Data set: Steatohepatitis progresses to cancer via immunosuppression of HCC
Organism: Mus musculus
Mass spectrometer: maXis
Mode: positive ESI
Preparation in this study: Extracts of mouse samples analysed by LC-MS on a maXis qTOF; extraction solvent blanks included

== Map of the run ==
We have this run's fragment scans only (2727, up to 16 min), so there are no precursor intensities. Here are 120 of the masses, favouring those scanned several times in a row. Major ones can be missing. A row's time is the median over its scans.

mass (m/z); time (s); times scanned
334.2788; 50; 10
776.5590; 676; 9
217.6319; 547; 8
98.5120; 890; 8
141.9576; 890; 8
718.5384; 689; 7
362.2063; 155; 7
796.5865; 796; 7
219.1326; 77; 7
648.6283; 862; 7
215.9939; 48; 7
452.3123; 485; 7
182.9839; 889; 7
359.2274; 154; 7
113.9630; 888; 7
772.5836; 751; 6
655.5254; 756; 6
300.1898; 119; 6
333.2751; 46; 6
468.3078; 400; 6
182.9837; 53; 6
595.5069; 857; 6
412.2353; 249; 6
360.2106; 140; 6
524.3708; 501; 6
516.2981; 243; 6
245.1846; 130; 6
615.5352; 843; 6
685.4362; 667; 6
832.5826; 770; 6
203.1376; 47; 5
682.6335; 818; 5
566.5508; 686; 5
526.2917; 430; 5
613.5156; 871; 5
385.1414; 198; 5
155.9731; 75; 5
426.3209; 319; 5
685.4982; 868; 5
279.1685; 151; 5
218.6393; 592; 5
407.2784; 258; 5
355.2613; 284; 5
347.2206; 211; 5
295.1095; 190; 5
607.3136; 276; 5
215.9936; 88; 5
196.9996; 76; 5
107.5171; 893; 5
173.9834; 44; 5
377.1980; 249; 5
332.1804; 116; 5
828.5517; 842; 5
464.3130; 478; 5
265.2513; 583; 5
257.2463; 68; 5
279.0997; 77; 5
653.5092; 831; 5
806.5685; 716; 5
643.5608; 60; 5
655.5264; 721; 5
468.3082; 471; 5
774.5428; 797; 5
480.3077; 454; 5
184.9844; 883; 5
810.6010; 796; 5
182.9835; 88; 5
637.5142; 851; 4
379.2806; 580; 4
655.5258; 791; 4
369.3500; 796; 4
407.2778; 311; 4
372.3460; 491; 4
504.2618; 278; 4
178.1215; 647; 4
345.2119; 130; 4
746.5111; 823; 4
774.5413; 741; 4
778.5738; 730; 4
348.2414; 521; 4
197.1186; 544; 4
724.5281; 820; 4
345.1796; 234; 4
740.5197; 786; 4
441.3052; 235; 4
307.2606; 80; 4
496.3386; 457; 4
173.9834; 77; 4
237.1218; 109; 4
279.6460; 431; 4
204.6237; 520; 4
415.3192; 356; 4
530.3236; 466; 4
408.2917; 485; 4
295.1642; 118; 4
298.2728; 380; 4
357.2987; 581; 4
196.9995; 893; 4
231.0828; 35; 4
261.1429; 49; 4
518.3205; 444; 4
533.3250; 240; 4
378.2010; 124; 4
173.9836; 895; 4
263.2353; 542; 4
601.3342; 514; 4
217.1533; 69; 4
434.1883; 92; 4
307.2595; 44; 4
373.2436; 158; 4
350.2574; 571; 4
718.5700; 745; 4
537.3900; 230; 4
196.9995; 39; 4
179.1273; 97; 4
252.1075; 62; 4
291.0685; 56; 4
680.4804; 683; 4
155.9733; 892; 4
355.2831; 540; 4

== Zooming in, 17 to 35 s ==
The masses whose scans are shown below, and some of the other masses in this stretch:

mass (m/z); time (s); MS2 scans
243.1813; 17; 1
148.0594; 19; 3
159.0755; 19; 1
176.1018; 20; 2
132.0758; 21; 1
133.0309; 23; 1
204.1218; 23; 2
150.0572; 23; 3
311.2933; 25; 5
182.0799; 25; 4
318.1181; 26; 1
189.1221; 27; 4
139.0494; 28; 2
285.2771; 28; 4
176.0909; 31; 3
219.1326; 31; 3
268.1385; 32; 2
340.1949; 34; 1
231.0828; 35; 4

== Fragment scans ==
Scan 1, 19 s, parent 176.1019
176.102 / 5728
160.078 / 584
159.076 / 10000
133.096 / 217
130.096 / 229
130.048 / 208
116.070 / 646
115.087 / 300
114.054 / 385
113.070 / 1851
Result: Losses: H3N (ammonia) to 159.076. Citrulline, C6H13N3O3, [M+H]+, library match (level 2). SMILES NC(=O)NCCCC(N)C(=O)O Isomers are not excluded.

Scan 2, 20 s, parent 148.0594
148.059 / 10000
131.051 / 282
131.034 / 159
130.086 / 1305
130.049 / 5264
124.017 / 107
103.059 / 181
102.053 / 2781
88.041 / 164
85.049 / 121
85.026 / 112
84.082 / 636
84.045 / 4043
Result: The precursor loses H3N (ammonia) to 131.034, H2O (water) to 130.049, CH2O2 (formic acid (or H2O + CO)) to 102.053. [M+H]+ of glutamic acid (C5H9NO4); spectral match. NC(CCC(=O)O)C(=O)O Regioisomers cannot be ruled out by MS2.

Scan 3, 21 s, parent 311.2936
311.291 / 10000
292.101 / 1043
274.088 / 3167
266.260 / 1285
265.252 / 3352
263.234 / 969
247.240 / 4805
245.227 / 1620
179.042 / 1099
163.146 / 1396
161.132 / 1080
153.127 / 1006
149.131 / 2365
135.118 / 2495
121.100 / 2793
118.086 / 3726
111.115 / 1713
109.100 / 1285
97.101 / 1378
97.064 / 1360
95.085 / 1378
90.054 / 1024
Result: Ion C20H39O2+, likely [M+H]+ of C20H38O2; structure open.

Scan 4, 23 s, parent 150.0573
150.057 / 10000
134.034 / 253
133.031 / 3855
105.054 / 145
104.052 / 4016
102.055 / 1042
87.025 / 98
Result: Fragments: 133.031 C5H9O2S+, 104.052 C4H10NS+, 102.055 C4H8NO2+. The ion is C5H12NO2S+.

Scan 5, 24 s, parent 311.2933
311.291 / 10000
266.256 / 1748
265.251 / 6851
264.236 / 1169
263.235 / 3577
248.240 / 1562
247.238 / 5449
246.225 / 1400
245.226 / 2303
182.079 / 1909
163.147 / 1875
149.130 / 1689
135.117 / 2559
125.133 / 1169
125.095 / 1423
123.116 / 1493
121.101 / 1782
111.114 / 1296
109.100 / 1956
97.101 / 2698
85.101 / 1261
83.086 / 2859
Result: Precursor loses C2H6O to 265.251. Small ions: 125.133 C9H17+, 123.116 C9H15+, 97.101 C7H13+, 85.101 C6H13+, 83.086 C6H11+.

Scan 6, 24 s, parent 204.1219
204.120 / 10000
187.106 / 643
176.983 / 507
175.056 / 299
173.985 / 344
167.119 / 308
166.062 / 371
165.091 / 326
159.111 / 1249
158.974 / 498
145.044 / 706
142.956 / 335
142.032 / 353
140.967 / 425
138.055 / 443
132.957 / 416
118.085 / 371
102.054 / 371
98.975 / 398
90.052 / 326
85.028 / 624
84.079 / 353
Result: The ion is C9H18NO4+. This scan alone may not settle the call.

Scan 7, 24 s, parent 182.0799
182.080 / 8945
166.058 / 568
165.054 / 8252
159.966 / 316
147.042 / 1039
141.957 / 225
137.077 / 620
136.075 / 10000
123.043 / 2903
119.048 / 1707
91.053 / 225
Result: Fragments: 165.054 C9H9O3+, 136.075 C8H10NO+. [M+H]+, C9H11NO3, NC(Cc1ccc(O)cc1)C(=O)O, Tyrosine [level 2]

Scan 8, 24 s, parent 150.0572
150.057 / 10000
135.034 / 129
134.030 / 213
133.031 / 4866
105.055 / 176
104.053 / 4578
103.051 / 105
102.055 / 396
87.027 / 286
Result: Assigned product ions: 133.031 C5H9O2S+, 104.053 C4H10NS+. C5H11NO2S, seen as [M+H]+; assigned to Methionine, CSCCC(N)C(=O)O.
Possible structures for C5H11NO2S [M+H]+ (probability): Methionine, CSCCC(N)C(=O)O 91%; none of these 9%

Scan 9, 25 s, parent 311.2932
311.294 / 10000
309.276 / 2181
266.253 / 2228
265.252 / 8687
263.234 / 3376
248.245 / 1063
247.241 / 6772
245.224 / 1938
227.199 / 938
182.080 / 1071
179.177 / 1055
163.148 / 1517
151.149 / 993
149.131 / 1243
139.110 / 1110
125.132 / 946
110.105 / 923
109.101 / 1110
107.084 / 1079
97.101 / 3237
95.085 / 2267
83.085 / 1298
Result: Fragment formulas: 265.252 C18H33O+, 263.234 C18H31O+, 247.241 C18H31+, 245.224 C18H29+, 97.101 C7H13+, 95.085 C7H11+. [M+H]+ of FA 18:1 ethyl ester, C20H38O2.

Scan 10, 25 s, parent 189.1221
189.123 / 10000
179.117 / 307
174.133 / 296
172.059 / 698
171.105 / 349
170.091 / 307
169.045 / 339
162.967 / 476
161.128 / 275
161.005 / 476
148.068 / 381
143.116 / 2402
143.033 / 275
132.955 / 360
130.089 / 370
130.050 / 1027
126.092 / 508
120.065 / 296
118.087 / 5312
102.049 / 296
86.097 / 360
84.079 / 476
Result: Peaks explained: 143.116 C7H15N2O+, 130.050 C5H8NO3+, 126.092 C7H12NO+, 118.087 C5H12NO2+. Ion C8H17N2O3+, likely [M+H]+ of C8H16N2O3; structure open.

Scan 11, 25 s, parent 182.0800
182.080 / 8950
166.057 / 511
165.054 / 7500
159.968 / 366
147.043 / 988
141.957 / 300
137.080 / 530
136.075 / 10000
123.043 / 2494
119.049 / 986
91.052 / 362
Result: Fragments: 165.054 C9H9O3+, 147.043 C9H7O2+, 136.075 C8H10NO+, 123.043 C7H7O2+. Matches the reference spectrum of Tyrosine. Formula C9H11NO3, ion [M+H]+, structure NC(Cc1ccc(O)cc1)C(=O)O. No standard was run, so an isomer is possible.

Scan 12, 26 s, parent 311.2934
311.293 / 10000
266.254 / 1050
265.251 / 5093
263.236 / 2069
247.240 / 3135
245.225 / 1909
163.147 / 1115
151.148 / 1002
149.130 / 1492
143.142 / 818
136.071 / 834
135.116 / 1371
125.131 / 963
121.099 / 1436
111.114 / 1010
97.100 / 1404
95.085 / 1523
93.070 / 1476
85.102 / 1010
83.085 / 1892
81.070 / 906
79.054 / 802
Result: Assigned ions: 265.251 C18H33O+, 263.236 C18H31O+, 247.240 C18H31+, 245.225 C18H29+, 95.085 C7H11+, 83.085 C6H11+. Likely the lipid FA 18:1 ethyl ester (C20H38O2, [M+H]+).

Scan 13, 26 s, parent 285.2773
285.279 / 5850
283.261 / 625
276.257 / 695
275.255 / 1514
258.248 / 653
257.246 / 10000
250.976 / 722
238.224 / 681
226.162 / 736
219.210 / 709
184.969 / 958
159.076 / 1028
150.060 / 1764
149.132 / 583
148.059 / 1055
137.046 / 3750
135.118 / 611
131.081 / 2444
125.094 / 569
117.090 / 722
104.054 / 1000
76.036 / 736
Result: Assigned product ions: 257.246 C16H33O2+, 219.210 C16H27+, 117.090 C6H13O2+. [M+H]+ of C18H36O2; a weak lead is ethyl hexadecanoate, CCCCCCCCCCCCCCCC(=O)OCC or something close to it.

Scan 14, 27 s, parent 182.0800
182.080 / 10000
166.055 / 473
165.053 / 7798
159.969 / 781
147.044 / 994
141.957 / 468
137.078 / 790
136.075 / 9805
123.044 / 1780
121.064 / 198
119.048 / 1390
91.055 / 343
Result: Tyrosine, C9H11NO3, [M+H]+, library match (level 2). SMILES O=C(O)C(N)Cc1ccc(O)cc1 Isomers are not excluded.

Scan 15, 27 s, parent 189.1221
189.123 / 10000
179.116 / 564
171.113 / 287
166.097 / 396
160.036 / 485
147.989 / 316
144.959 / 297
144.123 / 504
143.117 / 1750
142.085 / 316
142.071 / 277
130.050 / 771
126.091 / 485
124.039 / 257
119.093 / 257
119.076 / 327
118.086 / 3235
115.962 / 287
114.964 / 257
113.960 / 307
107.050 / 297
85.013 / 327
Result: Assigned product ions: 143.117 C7H15N2O+, 130.050 C5H8NO3+, 126.091 C7H12NO+, 118.086 C5H12NO2+. Ion C8H17N2O3+, likely [M+H]+ of C8H16N2O3; structure open.

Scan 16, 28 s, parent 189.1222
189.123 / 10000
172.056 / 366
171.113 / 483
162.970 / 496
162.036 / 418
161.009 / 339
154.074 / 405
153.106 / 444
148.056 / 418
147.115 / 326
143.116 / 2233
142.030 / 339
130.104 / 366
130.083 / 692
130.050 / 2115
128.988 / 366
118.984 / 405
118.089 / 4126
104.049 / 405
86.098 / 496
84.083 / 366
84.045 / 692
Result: The ion is C8H17N2O3+. This scan alone may not settle the call.

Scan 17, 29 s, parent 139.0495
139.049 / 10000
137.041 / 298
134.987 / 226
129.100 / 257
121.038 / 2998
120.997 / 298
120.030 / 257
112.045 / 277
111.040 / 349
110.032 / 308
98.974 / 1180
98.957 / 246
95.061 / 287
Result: Peaks explained: 121.038 C6H5N2O+, 95.061 C5H7N2+. Ion C6H7N2O2+, likely [M+H]+ of C6H6N2O2; structure open.
Possible structures for C6H6N2O2 [M+H]+ (probability): Urocanic acid, O=C(O)C=Cc1cnc[nH]1 29%; 2-aminonicotinic acid, Nc1ncccc1C(=O)O 12%; Nicoxamat, O=C(NO)c1cccnc1 8%; none of these 51%

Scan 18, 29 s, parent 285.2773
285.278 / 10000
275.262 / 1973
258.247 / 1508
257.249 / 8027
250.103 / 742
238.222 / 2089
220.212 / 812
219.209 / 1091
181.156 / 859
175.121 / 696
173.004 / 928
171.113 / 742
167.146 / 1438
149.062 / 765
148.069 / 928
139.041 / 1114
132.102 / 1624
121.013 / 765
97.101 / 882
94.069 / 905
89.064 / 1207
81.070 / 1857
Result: Fragment formulas: 219.209 C16H27+, 97.101 C7H13+, 81.070 C6H9+. Ion formula probably C18H37O2+.

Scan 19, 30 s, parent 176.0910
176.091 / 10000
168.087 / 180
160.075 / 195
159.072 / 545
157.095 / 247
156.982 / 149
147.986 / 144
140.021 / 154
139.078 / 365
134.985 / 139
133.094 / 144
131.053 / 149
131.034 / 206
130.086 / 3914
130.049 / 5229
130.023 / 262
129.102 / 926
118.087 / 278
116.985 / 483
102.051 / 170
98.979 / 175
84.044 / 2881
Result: Peaks explained: 130.086 C6H12NO2+, 130.049 C5H8NO3+, 84.044 C4H6NO+. Ion C7H14NO4+, likely [M+H]+ of C7H13NO4; structure open.
Possible structures for C7H13NO4 [M+H]+ (probability): Poly(gamma-ethyl L-glutamate), CCOC(=O)CCC(N)C(=O)O 17%; none of these 83%

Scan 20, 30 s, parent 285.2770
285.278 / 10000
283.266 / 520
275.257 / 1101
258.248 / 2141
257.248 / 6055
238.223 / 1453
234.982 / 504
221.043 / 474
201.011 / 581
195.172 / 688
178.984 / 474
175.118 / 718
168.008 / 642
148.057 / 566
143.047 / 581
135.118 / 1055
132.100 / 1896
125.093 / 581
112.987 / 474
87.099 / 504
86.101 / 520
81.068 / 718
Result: Fragments: 257.248 C16H33O2+, 81.068 C6H9+. Ion formula probably C18H37O2+.

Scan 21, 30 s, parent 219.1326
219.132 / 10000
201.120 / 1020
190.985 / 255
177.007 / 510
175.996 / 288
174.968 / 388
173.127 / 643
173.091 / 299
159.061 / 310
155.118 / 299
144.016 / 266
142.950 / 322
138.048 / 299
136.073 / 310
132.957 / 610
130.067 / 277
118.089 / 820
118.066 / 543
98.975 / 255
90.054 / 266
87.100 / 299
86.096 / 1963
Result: Fragments: 173.127 C8H17N2O2+, 173.091 C7H13N2O3+, 118.066 C8H8N+, 90.054 C3H8NO2+, 86.096 C5H12N+. Ion C9H19N2O4+, likely [M+H]+ of C9H18N2O4; structure open.

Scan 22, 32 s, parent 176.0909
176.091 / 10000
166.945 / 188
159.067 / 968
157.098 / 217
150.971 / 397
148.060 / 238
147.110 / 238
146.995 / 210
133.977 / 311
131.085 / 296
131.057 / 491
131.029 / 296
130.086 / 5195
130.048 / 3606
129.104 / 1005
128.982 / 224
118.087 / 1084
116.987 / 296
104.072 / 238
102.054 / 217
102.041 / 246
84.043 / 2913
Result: Fragment formulas: 130.086 C6H12NO2+, 130.048 C5H8NO3+, 118.087 C5H12NO2+, 84.043 C4H6NO+. Tentatively Poly(gamma-ethyl L-glutamate), CCOC(=O)CCC(N)C(=O)O (C7H13NO4, [M+H]+). Class: Carboxylic acids and derivatives.
Possible structures for C7H13NO4 [M+H]+ (probability): Poly(gamma-ethyl L-glutamate), CCOC(=O)CCC(N)C(=O)O 56%; 2-(ethylamino)pentanedioic acid, CCNC(CCC(=O)O)C(=O)O 4%; 4-amino-5-ethoxy-5-oxopentanoic acid, CCOC(=O)C(N)CCC(=O)O 3%; none of these 37%

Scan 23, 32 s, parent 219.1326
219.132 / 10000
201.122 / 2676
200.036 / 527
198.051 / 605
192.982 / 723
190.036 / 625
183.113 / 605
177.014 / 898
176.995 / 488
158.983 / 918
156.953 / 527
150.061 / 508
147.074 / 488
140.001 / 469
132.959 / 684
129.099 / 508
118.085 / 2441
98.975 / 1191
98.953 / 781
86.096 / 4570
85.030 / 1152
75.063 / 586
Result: Assigned ions: 201.122 C9H17N2O3+, 118.085 C5H12NO2+, 86.096 C5H12N+. Ion C9H19N2O4+, likely [M+H]+ of C9H18N2O4; structure open.

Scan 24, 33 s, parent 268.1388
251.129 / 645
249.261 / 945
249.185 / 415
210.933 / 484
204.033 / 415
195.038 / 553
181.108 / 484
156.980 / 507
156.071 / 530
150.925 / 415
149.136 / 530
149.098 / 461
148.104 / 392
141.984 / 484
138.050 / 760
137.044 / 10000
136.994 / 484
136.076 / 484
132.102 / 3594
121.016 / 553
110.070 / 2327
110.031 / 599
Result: Ion formula probably C10H22NO7+. This ion alone may not settle the call.

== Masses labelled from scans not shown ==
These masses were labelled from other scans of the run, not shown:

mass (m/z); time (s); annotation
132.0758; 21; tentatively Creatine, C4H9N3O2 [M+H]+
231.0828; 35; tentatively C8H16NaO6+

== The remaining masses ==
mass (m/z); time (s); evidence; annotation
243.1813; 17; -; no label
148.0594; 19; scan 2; putatively glutamic acid, C5H9NO4 [M+H]+
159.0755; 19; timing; probably [M+H-NH3]+ of the molecule that gives 176.1018 (putatively Citrulline)
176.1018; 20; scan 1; putatively Citrulline, C6H13N3O3 [M+H]+
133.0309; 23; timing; probably [M+H-NH3]+ of the molecule that gives 150.0572 (Methionine)
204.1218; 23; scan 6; probably C9H18NO4+
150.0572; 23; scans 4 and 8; Methionine, C5H11NO2S [M+H]+
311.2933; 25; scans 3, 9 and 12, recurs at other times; FA 18:1 ethyl ester, C20H38O2 [M+H]+ (perhaps background, or a peak's tail)
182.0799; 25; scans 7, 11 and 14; putatively Tyrosine, C9H11NO3 [M+H]+
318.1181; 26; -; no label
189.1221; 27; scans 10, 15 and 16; probably C8H16N2O3 [M+H]+
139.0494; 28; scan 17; probably C6H6N2O2 [M+H]+
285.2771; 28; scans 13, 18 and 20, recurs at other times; tentatively ethyl hexadecanoate or an isomer, C18H36O2 [M+H]+ (perhaps background, or a peak's tail)
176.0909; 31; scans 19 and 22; tentatively Poly(gamma-ethyl L-glutamate), C7H13NO4 [M+H]+
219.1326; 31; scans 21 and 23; probably C9H18N2O4 [M+H]+
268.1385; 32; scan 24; tentatively C10H22NO7+
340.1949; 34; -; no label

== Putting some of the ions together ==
- At 20 s, 2 masses probably come from one molecule, putatively Citrulline (C6H13N3O3): 176.1018 [M+H]+ and 159.0755 [M+H-NH3]+.
- At 23 s, 2 masses probably come from one molecule, Methionine (C5H11NO2S): 150.0572 [M+H]+ and 133.0309 [M+H-NH3]+.